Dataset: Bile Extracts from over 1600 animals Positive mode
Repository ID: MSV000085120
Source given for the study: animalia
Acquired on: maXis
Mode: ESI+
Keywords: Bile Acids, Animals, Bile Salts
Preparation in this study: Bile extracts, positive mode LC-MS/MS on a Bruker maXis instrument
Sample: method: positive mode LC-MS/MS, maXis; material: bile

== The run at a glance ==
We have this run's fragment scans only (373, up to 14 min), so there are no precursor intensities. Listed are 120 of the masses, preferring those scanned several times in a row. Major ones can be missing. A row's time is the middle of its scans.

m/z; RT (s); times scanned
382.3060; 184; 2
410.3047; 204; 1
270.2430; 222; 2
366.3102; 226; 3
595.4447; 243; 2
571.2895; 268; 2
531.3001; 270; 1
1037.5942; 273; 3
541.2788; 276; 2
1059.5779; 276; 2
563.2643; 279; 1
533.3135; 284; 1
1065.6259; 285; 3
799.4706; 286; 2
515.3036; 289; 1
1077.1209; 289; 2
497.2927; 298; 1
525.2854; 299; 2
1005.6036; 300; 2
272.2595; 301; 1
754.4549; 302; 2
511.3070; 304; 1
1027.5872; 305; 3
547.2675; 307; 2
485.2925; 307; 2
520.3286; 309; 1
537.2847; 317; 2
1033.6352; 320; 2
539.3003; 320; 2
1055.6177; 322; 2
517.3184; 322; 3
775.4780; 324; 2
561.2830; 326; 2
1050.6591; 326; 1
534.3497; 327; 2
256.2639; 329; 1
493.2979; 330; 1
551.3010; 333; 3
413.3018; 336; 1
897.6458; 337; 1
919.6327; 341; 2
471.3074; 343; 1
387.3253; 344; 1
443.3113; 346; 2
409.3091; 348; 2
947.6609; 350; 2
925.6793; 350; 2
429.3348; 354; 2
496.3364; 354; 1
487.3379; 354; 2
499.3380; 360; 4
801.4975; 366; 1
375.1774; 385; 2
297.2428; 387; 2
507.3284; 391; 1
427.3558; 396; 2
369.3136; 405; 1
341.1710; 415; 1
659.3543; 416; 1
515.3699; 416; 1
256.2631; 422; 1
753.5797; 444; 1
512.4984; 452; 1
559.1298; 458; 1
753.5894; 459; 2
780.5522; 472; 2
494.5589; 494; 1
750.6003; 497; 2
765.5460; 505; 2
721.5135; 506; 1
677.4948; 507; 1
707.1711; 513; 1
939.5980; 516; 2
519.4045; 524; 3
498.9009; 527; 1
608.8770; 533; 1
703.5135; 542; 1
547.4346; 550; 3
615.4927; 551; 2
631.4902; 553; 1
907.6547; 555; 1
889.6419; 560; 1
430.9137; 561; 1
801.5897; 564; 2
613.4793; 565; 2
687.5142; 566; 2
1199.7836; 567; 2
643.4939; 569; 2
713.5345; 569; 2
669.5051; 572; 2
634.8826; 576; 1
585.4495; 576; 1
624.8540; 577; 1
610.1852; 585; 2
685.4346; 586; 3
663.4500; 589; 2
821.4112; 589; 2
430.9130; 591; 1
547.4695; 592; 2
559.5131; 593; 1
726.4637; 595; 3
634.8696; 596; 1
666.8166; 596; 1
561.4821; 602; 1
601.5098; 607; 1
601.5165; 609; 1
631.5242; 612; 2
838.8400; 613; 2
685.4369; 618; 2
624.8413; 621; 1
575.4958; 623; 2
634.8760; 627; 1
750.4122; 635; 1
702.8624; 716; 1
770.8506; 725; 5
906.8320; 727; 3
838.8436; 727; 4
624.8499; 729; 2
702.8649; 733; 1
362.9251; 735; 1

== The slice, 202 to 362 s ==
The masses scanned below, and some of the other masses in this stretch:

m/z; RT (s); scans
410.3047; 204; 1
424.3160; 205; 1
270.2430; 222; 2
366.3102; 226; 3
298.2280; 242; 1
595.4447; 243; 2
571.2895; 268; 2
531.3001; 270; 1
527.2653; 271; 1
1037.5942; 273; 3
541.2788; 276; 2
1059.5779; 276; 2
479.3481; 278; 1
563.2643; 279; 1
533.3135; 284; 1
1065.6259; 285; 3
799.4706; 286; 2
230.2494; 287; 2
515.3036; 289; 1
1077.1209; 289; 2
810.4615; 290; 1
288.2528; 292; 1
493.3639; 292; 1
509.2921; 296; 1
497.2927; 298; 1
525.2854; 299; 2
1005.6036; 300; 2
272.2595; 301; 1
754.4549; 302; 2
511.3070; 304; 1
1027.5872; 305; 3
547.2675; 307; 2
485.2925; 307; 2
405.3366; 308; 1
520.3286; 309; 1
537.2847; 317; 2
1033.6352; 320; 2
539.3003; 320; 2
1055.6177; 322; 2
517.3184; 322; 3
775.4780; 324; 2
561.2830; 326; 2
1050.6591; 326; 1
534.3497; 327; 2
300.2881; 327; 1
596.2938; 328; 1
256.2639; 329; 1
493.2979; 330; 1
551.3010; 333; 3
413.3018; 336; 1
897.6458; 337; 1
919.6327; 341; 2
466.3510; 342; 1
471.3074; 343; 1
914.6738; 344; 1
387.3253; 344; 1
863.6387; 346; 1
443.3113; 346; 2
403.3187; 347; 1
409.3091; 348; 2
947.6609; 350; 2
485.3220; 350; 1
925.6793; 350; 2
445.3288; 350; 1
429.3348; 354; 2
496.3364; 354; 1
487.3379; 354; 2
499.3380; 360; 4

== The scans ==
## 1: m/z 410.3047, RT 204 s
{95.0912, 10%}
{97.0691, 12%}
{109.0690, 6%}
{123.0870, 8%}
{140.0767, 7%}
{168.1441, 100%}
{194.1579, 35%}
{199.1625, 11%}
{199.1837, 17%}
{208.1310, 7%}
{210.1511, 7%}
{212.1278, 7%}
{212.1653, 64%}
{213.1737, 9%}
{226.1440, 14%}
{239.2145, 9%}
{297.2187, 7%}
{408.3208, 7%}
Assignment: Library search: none. No confident formula.

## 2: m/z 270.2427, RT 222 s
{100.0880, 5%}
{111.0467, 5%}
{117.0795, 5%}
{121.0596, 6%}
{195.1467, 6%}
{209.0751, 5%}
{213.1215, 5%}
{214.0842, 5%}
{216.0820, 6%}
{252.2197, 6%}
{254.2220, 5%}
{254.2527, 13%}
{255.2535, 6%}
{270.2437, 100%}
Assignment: The ion is C16H32NO2+. A better scan would help confirm this.

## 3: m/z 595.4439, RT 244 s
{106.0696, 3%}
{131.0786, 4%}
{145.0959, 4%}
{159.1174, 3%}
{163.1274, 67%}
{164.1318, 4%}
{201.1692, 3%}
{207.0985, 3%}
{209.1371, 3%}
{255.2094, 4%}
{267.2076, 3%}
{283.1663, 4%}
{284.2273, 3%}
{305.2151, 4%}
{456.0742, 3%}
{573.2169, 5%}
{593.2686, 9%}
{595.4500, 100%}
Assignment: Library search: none. No confident formula. By mass alone: 159.1174 C12H15+, 145.0959 C6H13N2O2+.

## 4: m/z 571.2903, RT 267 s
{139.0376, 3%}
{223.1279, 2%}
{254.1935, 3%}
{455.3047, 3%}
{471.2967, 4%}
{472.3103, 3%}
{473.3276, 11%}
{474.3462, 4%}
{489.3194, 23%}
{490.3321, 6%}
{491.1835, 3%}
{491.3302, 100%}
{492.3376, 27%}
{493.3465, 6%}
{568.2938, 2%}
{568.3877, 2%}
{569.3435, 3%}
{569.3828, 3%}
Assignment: Tentative composition C27H48NaO9S+. A better scan would help confirm this. (p = 0.78).
Chance of each structure for C27H48O9S [M+Na]+: 0.15 5beta-scymnol sulfate, CC(CCC(O)C(CO)COS(=O)(=O)O)C1CCC2C3C(O)CC4CC(O)CCC4(C)C3CC(O)C12C; 0.03 CC(CO)CCCC(C)C1C(O)C(OS(=O)(=O)O)C2C3CC(O)C4(O)CC(O)CCC4(C)C3CCC12C; 0.82 something else
Annotated peaks: m/z 473.3276 C27H46NaO5+ loss of H2O4S; m/z 489.3194 C27H46NaO6+ loss of H2O3S; m/z 491.3302 C27H48NaO6+ loss of SO3

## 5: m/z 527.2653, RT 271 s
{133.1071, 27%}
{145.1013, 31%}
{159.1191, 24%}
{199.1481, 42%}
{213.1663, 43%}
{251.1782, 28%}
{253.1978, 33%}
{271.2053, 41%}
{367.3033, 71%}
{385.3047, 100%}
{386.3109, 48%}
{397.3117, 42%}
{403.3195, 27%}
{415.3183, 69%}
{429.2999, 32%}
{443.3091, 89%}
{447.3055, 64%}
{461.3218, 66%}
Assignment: Tentative composition C27H43O8S+.

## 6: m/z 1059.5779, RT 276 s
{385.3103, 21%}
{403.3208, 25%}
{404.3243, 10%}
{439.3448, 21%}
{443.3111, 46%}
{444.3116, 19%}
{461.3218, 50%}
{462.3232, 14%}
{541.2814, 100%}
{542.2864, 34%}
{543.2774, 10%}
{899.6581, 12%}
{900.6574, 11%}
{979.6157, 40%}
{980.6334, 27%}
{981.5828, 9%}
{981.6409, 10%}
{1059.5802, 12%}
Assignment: The ion is C52H92NaO16S2+. This ion alone may not settle the call. (p = 0.98).
Annotated peaks: m/z 979.6157 C52H92NaO13S+ loss of SO3; m/z 981.5828 C51H90NaO12S2+ loss of CH2O4; m/z 1059.5802 precursor

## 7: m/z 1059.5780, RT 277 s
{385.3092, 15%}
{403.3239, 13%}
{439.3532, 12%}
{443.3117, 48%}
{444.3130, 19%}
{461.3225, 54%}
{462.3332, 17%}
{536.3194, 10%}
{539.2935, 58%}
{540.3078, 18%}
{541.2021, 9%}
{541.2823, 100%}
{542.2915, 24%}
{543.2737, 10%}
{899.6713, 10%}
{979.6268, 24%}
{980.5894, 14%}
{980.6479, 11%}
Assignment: The ion is C52H92NaO16S2+. This ion alone may not settle the call. Some main peaks are unassigned, so the spectrum may be mixed.

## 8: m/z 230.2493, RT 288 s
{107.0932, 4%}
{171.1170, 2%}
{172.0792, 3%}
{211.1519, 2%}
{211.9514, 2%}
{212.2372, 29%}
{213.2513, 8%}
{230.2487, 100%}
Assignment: Likely formula C14H31NO ([M+H]+, ion C14H32NO+). A better scan would help confirm this. (p = 0.83).
Annotated peaks: m/z 212.2372 C14H30N+ loss of H2O; m/z 230.2487 precursor

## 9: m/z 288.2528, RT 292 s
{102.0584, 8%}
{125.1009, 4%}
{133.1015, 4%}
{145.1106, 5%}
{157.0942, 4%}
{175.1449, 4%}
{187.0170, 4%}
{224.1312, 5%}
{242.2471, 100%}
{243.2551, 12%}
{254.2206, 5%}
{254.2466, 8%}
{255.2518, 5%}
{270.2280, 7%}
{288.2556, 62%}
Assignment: Likely formula C16H33NO3 ([M+H]+, ion C16H34NO3+). (p = 0.76).
Chance of each structure for C16H33NO3 [M+H]+: 0.13 2-amino-3-tridecoxypropanoic acid, CCCCCCCCCCCCCOCC(N)C(=O)O; 0.04 2-(dodecylamino)-4-hydroxybutanoic acid, CCCCCCCCCCCCNC(CCO)C(=O)O; 0.83 something else
Annotated peaks: m/z 242.2471 C15H32NO+ loss of CH2O2; m/z 288.2556 precursor

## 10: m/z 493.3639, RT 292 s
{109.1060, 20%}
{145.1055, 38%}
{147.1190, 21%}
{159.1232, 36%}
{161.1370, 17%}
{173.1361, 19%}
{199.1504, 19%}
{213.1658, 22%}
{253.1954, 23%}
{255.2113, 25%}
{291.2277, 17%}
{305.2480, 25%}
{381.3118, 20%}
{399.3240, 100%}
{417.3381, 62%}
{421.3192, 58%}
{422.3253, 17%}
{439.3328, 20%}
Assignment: Tentative composition C28H49N2O5+. This ion alone may not settle the call. (p = 0.65).
Annotated peaks: m/z 253.1954 C19H25+; m/z 255.2113 C19H27+; m/z 291.2277 C14H31N2O4+; m/z 305.2480 C20H33O2+; m/z 417.3381 C27H45O3+ loss of CH4N2O2; m/z 421.3192 C28H41N2O+; m/z 439.3328 C28H43N2O2+ loss of 3 H2O

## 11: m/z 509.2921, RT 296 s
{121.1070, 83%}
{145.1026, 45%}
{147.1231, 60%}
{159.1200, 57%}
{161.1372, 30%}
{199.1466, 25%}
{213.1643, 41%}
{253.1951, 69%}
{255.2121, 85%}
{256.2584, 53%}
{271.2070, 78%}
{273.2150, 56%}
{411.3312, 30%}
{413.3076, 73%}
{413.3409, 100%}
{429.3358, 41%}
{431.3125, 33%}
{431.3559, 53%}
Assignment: Tentative composition C28H45O6S+. (p = 0.54).
Annotated peaks: m/z 159.1200 C9H19S+; m/z 199.1466 C15H19+; m/z 213.1643 C16H21+; m/z 253.1951 C19H25+; m/z 413.3409 C28H45O2+ loss of O4S; m/z 429.3358 C28H45O3+ loss of SO3; m/z 431.3125 C27H43O4+ loss of CH2O2S

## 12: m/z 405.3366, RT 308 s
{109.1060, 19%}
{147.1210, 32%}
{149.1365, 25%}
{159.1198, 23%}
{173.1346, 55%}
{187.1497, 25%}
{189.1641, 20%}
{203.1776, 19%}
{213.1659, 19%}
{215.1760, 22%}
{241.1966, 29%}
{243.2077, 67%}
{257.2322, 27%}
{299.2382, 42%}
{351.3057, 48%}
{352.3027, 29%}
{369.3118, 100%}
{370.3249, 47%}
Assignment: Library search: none. No confident formula. Precursor loses 3 H2O to 351.3057.

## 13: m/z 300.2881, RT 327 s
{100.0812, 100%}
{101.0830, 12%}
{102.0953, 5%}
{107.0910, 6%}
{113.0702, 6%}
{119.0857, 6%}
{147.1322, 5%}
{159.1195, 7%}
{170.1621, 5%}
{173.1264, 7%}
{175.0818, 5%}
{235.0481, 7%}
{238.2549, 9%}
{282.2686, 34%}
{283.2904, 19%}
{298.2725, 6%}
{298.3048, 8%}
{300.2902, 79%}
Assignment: The ion is C18H38NO2+. A better scan would help confirm this. Some main peaks are unassigned, so the spectrum may be mixed.

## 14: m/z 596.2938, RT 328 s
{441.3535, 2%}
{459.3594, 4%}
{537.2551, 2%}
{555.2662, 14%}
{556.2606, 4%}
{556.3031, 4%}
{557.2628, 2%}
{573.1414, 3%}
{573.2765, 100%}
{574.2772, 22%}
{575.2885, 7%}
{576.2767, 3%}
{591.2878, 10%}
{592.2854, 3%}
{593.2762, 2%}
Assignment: Tentative composition C29H51KNO7S+. This ion alone may not settle the call. Some main peaks are unassigned, so the spectrum may be mixed.

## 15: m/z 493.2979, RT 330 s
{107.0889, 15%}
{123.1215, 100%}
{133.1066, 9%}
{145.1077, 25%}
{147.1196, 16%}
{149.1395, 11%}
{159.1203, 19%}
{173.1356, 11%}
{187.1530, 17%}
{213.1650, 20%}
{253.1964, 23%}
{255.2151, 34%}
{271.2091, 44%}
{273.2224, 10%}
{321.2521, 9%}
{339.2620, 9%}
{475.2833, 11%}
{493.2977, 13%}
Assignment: Tentative composition C28H45O5S+. (p = 0.69).
Annotated peaks: m/z 147.1196 C8H19S+; m/z 159.1203 C9H19S+; m/z 173.1356 C10H21S+; m/z 187.1530 C11H23S+; m/z 255.2151 C16H31S+; m/z 271.2091 C16H31OS+; m/z 475.2833 C28H43O4S+ loss of H2O; m/z 493.2977 precursor

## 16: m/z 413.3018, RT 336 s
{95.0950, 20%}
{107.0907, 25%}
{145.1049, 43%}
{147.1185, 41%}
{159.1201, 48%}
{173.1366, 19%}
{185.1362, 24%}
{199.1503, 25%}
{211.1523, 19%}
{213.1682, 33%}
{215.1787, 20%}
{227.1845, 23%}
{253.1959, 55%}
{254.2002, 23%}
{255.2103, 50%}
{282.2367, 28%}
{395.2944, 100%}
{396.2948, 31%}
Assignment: The ion is C27H41O3+. A better scan would help confirm this. Some main peaks are unassigned, so the spectrum may be mixed.

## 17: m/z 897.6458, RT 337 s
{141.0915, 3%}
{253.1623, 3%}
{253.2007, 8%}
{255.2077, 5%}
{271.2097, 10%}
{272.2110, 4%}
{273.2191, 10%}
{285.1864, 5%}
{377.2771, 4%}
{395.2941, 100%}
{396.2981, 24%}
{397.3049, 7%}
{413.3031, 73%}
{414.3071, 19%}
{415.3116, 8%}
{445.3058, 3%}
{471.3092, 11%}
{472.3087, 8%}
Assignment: Tentative composition C54H89O10+. (p = 0.61).
Chance of each structure for C27H44O5 [2M+H]+: 0.08 CC1CCC(C(C)C2CCC3C4C(O)CC5CC(O)CCC5(C)C4CC(O)C23C)OC1=O; 0.07 CC(=CCCC(C)C1CCC2C3C(O)CC4CC(O)CCC4(C)C3CC(O)C12C)C(=O)O; 0.85 something else
Annotated peaks: m/z 273.2191 C19H29O+; m/z 285.1864 C19H25O2+; m/z 395.2941 C27H39O2+; m/z 413.3031 C27H41O3+; m/z 471.3092 C29H43O5+

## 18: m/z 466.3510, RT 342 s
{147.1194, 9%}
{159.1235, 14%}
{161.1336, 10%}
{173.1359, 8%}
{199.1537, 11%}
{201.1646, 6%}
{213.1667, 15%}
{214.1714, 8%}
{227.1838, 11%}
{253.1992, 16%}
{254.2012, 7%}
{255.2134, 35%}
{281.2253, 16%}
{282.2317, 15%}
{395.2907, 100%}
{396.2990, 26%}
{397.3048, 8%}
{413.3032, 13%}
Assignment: Tentative composition C27H48NO5+. (p = 0.56). Class: Steroids and steroid derivatives.
Chance of each structure for C27H44O5 [M+NH4]+: 0.10 CC(C=CCC(C)C1CCC2C3C(O)CC4CC(O)CCC4(C)C3CC(O)C12C)C(=O)O; 0.08 CC(=CCCC(C)C1CCC2C3C(O)CC4CC(O)CCC4(C)C3CC(O)C12C)C(=O)O; 0.05 C=CCC1C(O)C2C(CC(O)C3(C)C(C(C)CCC(=O)O)CCC23)C2(C)CCC(O)CC12; 0.77 something else
Annotated peaks: m/z 161.1336 C12H17+; m/z 201.1646 C15H21+; m/z 395.2907 C27H39O2+; m/z 413.3032 C27H41O3+ loss of 2 H2O + NH3

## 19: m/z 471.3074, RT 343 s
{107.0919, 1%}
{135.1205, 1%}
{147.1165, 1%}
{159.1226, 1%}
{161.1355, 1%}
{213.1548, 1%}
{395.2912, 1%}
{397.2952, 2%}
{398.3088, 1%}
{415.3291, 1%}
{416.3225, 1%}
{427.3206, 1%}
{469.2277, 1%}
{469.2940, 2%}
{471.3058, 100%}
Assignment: Tentative composition C27H44NaO5+. A better scan would help confirm this.

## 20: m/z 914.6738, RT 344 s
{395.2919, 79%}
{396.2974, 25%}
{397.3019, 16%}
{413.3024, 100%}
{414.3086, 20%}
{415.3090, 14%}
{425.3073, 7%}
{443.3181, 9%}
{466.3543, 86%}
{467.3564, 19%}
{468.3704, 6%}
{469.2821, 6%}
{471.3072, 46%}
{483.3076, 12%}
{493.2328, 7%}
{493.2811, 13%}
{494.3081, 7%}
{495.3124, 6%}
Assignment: Likely formula C27H44O5 ([2M+NH4]+, ion C54H92NO10+). (p = 0.90). Class: Steroids and steroid derivatives. This ion alone may not settle the call.
Annotated peaks: m/z 395.2919 C27H39O2+; m/z 413.3024 C27H41O3+; m/z 466.3543 C27H48NO5+; m/z 468.3704 C27H50NO5+; m/z 493.2328 C33H33O4+; m/z 493.2811 C27H41O8+

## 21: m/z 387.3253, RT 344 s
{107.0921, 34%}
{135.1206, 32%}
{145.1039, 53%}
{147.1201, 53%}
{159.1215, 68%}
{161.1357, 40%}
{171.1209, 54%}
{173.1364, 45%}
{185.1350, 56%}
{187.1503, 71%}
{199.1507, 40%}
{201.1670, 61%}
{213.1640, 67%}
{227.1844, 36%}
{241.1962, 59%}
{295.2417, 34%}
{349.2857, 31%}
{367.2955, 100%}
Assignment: Tentative composition C26H43O2+. Some main peaks are unassigned, so the spectrum may be mixed.

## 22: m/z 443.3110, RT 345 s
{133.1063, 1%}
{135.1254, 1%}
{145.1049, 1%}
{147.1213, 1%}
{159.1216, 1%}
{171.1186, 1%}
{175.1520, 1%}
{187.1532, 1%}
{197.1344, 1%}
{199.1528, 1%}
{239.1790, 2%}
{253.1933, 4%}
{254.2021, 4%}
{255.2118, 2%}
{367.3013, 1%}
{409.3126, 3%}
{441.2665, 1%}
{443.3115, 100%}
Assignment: Tentative composition C28H43O4+. A better scan would help confirm this.

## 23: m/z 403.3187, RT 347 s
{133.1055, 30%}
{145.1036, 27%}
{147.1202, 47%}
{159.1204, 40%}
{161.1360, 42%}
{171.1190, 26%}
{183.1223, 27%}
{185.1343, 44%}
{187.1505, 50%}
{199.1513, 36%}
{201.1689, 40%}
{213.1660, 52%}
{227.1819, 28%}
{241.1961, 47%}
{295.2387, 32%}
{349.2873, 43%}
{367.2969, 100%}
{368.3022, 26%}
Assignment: Tentative composition C26H43O3+. This ion alone may not settle the call. Some main peaks are unassigned, so the spectrum may be mixed.

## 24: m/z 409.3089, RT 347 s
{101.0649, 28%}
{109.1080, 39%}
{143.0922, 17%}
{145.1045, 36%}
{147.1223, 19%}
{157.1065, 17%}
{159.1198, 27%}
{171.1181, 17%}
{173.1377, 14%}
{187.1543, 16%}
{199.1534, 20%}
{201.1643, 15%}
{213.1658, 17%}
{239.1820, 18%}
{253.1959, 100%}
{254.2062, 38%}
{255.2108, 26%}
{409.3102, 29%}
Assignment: Tentative composition C28H41O2+. Some main peaks are unassigned, so the spectrum may be mixed.

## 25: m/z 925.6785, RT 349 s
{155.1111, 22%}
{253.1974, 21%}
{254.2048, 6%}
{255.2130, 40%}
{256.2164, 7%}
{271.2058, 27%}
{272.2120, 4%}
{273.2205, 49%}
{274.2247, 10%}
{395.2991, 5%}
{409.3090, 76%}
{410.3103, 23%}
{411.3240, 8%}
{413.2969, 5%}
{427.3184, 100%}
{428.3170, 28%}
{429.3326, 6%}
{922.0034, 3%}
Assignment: Tentative composition C56H93O10+. A better scan would help confirm this. (p = 0.79).
Annotated peaks: m/z 271.2058 C19H27O+; m/z 273.2205 C19H29O+; m/z 395.2991 C20H43O7+; m/z 409.3090 C28H41O2+; m/z 411.3240 C28H43O2+; m/z 427.3184 C28H43O3+; m/z 429.3326 C28H45O3+

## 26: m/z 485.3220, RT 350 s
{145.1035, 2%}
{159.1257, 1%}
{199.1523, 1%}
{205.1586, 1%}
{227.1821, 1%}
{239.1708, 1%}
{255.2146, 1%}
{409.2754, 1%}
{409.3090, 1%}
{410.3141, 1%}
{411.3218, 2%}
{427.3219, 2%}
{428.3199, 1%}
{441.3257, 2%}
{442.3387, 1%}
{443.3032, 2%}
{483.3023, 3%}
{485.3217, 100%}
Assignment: Tentative composition C28H46NaO5+. A better scan would help confirm this.

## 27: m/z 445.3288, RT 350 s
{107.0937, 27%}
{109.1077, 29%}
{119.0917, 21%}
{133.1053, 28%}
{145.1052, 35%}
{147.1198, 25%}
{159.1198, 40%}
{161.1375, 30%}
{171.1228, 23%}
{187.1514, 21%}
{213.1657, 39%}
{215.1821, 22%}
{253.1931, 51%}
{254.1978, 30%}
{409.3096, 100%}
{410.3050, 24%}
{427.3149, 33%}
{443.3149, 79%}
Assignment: The ion is C28H45O4+. Some main peaks are unassigned, so the spectrum may be mixed.

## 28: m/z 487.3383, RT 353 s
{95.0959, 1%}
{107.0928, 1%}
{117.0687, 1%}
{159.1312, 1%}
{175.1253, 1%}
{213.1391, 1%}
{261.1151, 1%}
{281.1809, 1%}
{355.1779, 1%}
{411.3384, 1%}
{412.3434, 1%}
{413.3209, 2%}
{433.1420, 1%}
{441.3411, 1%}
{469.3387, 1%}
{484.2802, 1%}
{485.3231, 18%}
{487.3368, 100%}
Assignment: Tentative composition C28H48NaO5+. A better scan would help confirm this.

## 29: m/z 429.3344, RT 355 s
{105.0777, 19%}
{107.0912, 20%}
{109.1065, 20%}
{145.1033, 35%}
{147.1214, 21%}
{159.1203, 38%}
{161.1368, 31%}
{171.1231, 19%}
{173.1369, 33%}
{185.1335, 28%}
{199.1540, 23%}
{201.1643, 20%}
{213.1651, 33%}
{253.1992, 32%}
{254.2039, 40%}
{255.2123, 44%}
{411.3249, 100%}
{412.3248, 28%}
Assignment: Tentative composition C28H45O3+. A better scan would help confirm this. Some main peaks are unassigned, so the spectrum may be mixed.

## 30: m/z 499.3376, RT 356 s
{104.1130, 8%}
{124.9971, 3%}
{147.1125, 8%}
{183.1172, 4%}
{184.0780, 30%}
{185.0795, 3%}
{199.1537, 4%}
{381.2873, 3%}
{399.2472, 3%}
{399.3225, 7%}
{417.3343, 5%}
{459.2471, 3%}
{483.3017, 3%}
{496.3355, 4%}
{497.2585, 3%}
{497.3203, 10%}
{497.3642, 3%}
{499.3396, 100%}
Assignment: The ion is C29H48NaO5+. This ion alone may not settle the call.

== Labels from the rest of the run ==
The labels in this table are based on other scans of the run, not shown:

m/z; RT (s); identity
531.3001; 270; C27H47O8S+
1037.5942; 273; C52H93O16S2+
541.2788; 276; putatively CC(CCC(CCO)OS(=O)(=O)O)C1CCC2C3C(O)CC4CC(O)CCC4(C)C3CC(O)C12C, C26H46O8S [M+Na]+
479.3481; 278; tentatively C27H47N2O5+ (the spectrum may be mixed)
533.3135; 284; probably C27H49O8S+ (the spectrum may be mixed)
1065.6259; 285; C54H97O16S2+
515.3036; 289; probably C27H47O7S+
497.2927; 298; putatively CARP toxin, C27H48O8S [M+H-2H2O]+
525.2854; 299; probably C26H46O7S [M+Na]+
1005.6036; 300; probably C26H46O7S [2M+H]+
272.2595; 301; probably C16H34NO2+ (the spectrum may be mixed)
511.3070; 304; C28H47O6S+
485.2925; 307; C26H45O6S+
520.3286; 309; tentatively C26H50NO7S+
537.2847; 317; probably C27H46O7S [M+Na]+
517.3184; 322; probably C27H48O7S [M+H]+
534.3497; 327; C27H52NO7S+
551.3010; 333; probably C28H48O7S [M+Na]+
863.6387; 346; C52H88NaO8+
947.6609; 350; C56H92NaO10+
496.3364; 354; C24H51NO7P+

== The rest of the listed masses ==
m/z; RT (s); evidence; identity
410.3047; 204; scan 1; no label
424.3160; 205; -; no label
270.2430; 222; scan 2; probably C16H32NO2+
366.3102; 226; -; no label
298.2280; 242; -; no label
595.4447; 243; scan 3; no label
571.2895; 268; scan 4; tentatively C27H48NaO9S+
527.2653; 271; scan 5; tentatively C27H43O8S+
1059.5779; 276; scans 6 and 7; probably C52H92NaO16S2+
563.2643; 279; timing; probably [M+2Na-H]+ of the molecule that gives 541.2788 (C26H46O8S)
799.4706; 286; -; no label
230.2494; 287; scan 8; probably C14H31NO [M+H]+
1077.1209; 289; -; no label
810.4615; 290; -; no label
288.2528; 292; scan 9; probably C16H33NO3 [M+H]+
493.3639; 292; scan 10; tentatively C28H49N2O5+
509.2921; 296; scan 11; tentatively C28H45O6S+
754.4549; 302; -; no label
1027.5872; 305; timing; probably [2M+Na]+ of the molecule that gives 1005.6036 (C26H46O7S)
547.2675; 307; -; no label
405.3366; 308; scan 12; no label
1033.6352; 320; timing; probably [2M+H]+ of the molecule that gives 517.3184 (C27H48O7S)
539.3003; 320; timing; probably [M+Na]+ of the molecule that gives 517.3184 (C27H48O7S)
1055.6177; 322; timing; probably [2M+Na]+ of the molecule that gives 517.3184 (C27H48O7S)
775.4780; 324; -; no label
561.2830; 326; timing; probably [M+2Na-H]+ of the molecule that gives 517.3184 (C27H48O7S)
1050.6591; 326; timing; probably [2M+NH4]+ of the molecule that gives 517.3184 (C27H48O7S)
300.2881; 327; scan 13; probably C18H38NO2+ (the spectrum may be mixed)
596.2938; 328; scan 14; tentatively C29H51KNO7S+ (the spectrum may be mixed)
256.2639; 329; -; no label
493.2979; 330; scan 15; tentatively C28H45O5S+
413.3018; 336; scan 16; probably C27H41O3+ (the spectrum may be mixed)
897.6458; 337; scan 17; tentatively C54H89O10+
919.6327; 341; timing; probably [2M+Na]+ of the molecule that gives 914.6738 (C27H44O5)
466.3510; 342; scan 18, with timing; probably [M+NH4]+ of the molecule that gives 914.6738 (C27H44O5)
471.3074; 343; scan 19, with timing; probably [M+Na]+ of the molecule that gives 914.6738 (C27H44O5)
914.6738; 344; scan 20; probably C27H44O5 [2M+NH4]+
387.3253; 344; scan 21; tentatively C26H43O2+ (the spectrum may be mixed)
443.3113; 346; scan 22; tentatively C28H43O4+
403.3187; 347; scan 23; tentatively C26H43O3+ (the spectrum may be mixed)
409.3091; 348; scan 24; tentatively C28H41O2+ (the spectrum may be mixed)
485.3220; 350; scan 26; tentatively C28H46NaO5+
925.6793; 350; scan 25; tentatively C56H93O10+
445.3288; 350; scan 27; probably C28H45O4+ (the spectrum may be mixed)
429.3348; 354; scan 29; tentatively C28H45O3+ (the spectrum may be mixed)
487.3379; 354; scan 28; tentatively C28H48NaO5+
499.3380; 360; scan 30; probably C29H48NaO5+

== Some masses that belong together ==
- At 276 s, 2 masses probably come from one molecule, putatively CC(CCC(CCO)OS(=O)(=O)O)C1CCC2C3C(O)CC4CC(O)CCC4(C)C3CC(O)C12C (C26H46O8S): 541.2788 [M+Na]+ and 563.2643 [M+2Na-H]+.
- At 300 s, 2 masses probably come from one molecule, C26H46O7S: 1005.6036 [2M+H]+ and 1027.5872 [2M+Na]+.
- At 322 s, 6 masses probably come from one molecule, C27H48O7S: 517.3184 [M+H]+, 539.3003 [M+Na]+, 561.2830 [M+2Na-H]+, 1033.6352 [2M+H]+, 1055.6177 [2M+Na]+ and 1050.6591 [2M+NH4]+.
- At 344 s, 4 masses probably come from one molecule, C27H44O5: 914.6738 [2M+NH4]+, 471.3074 [M+Na]+, 466.3510 [M+NH4]+ and 919.6327 [2M+Na]+.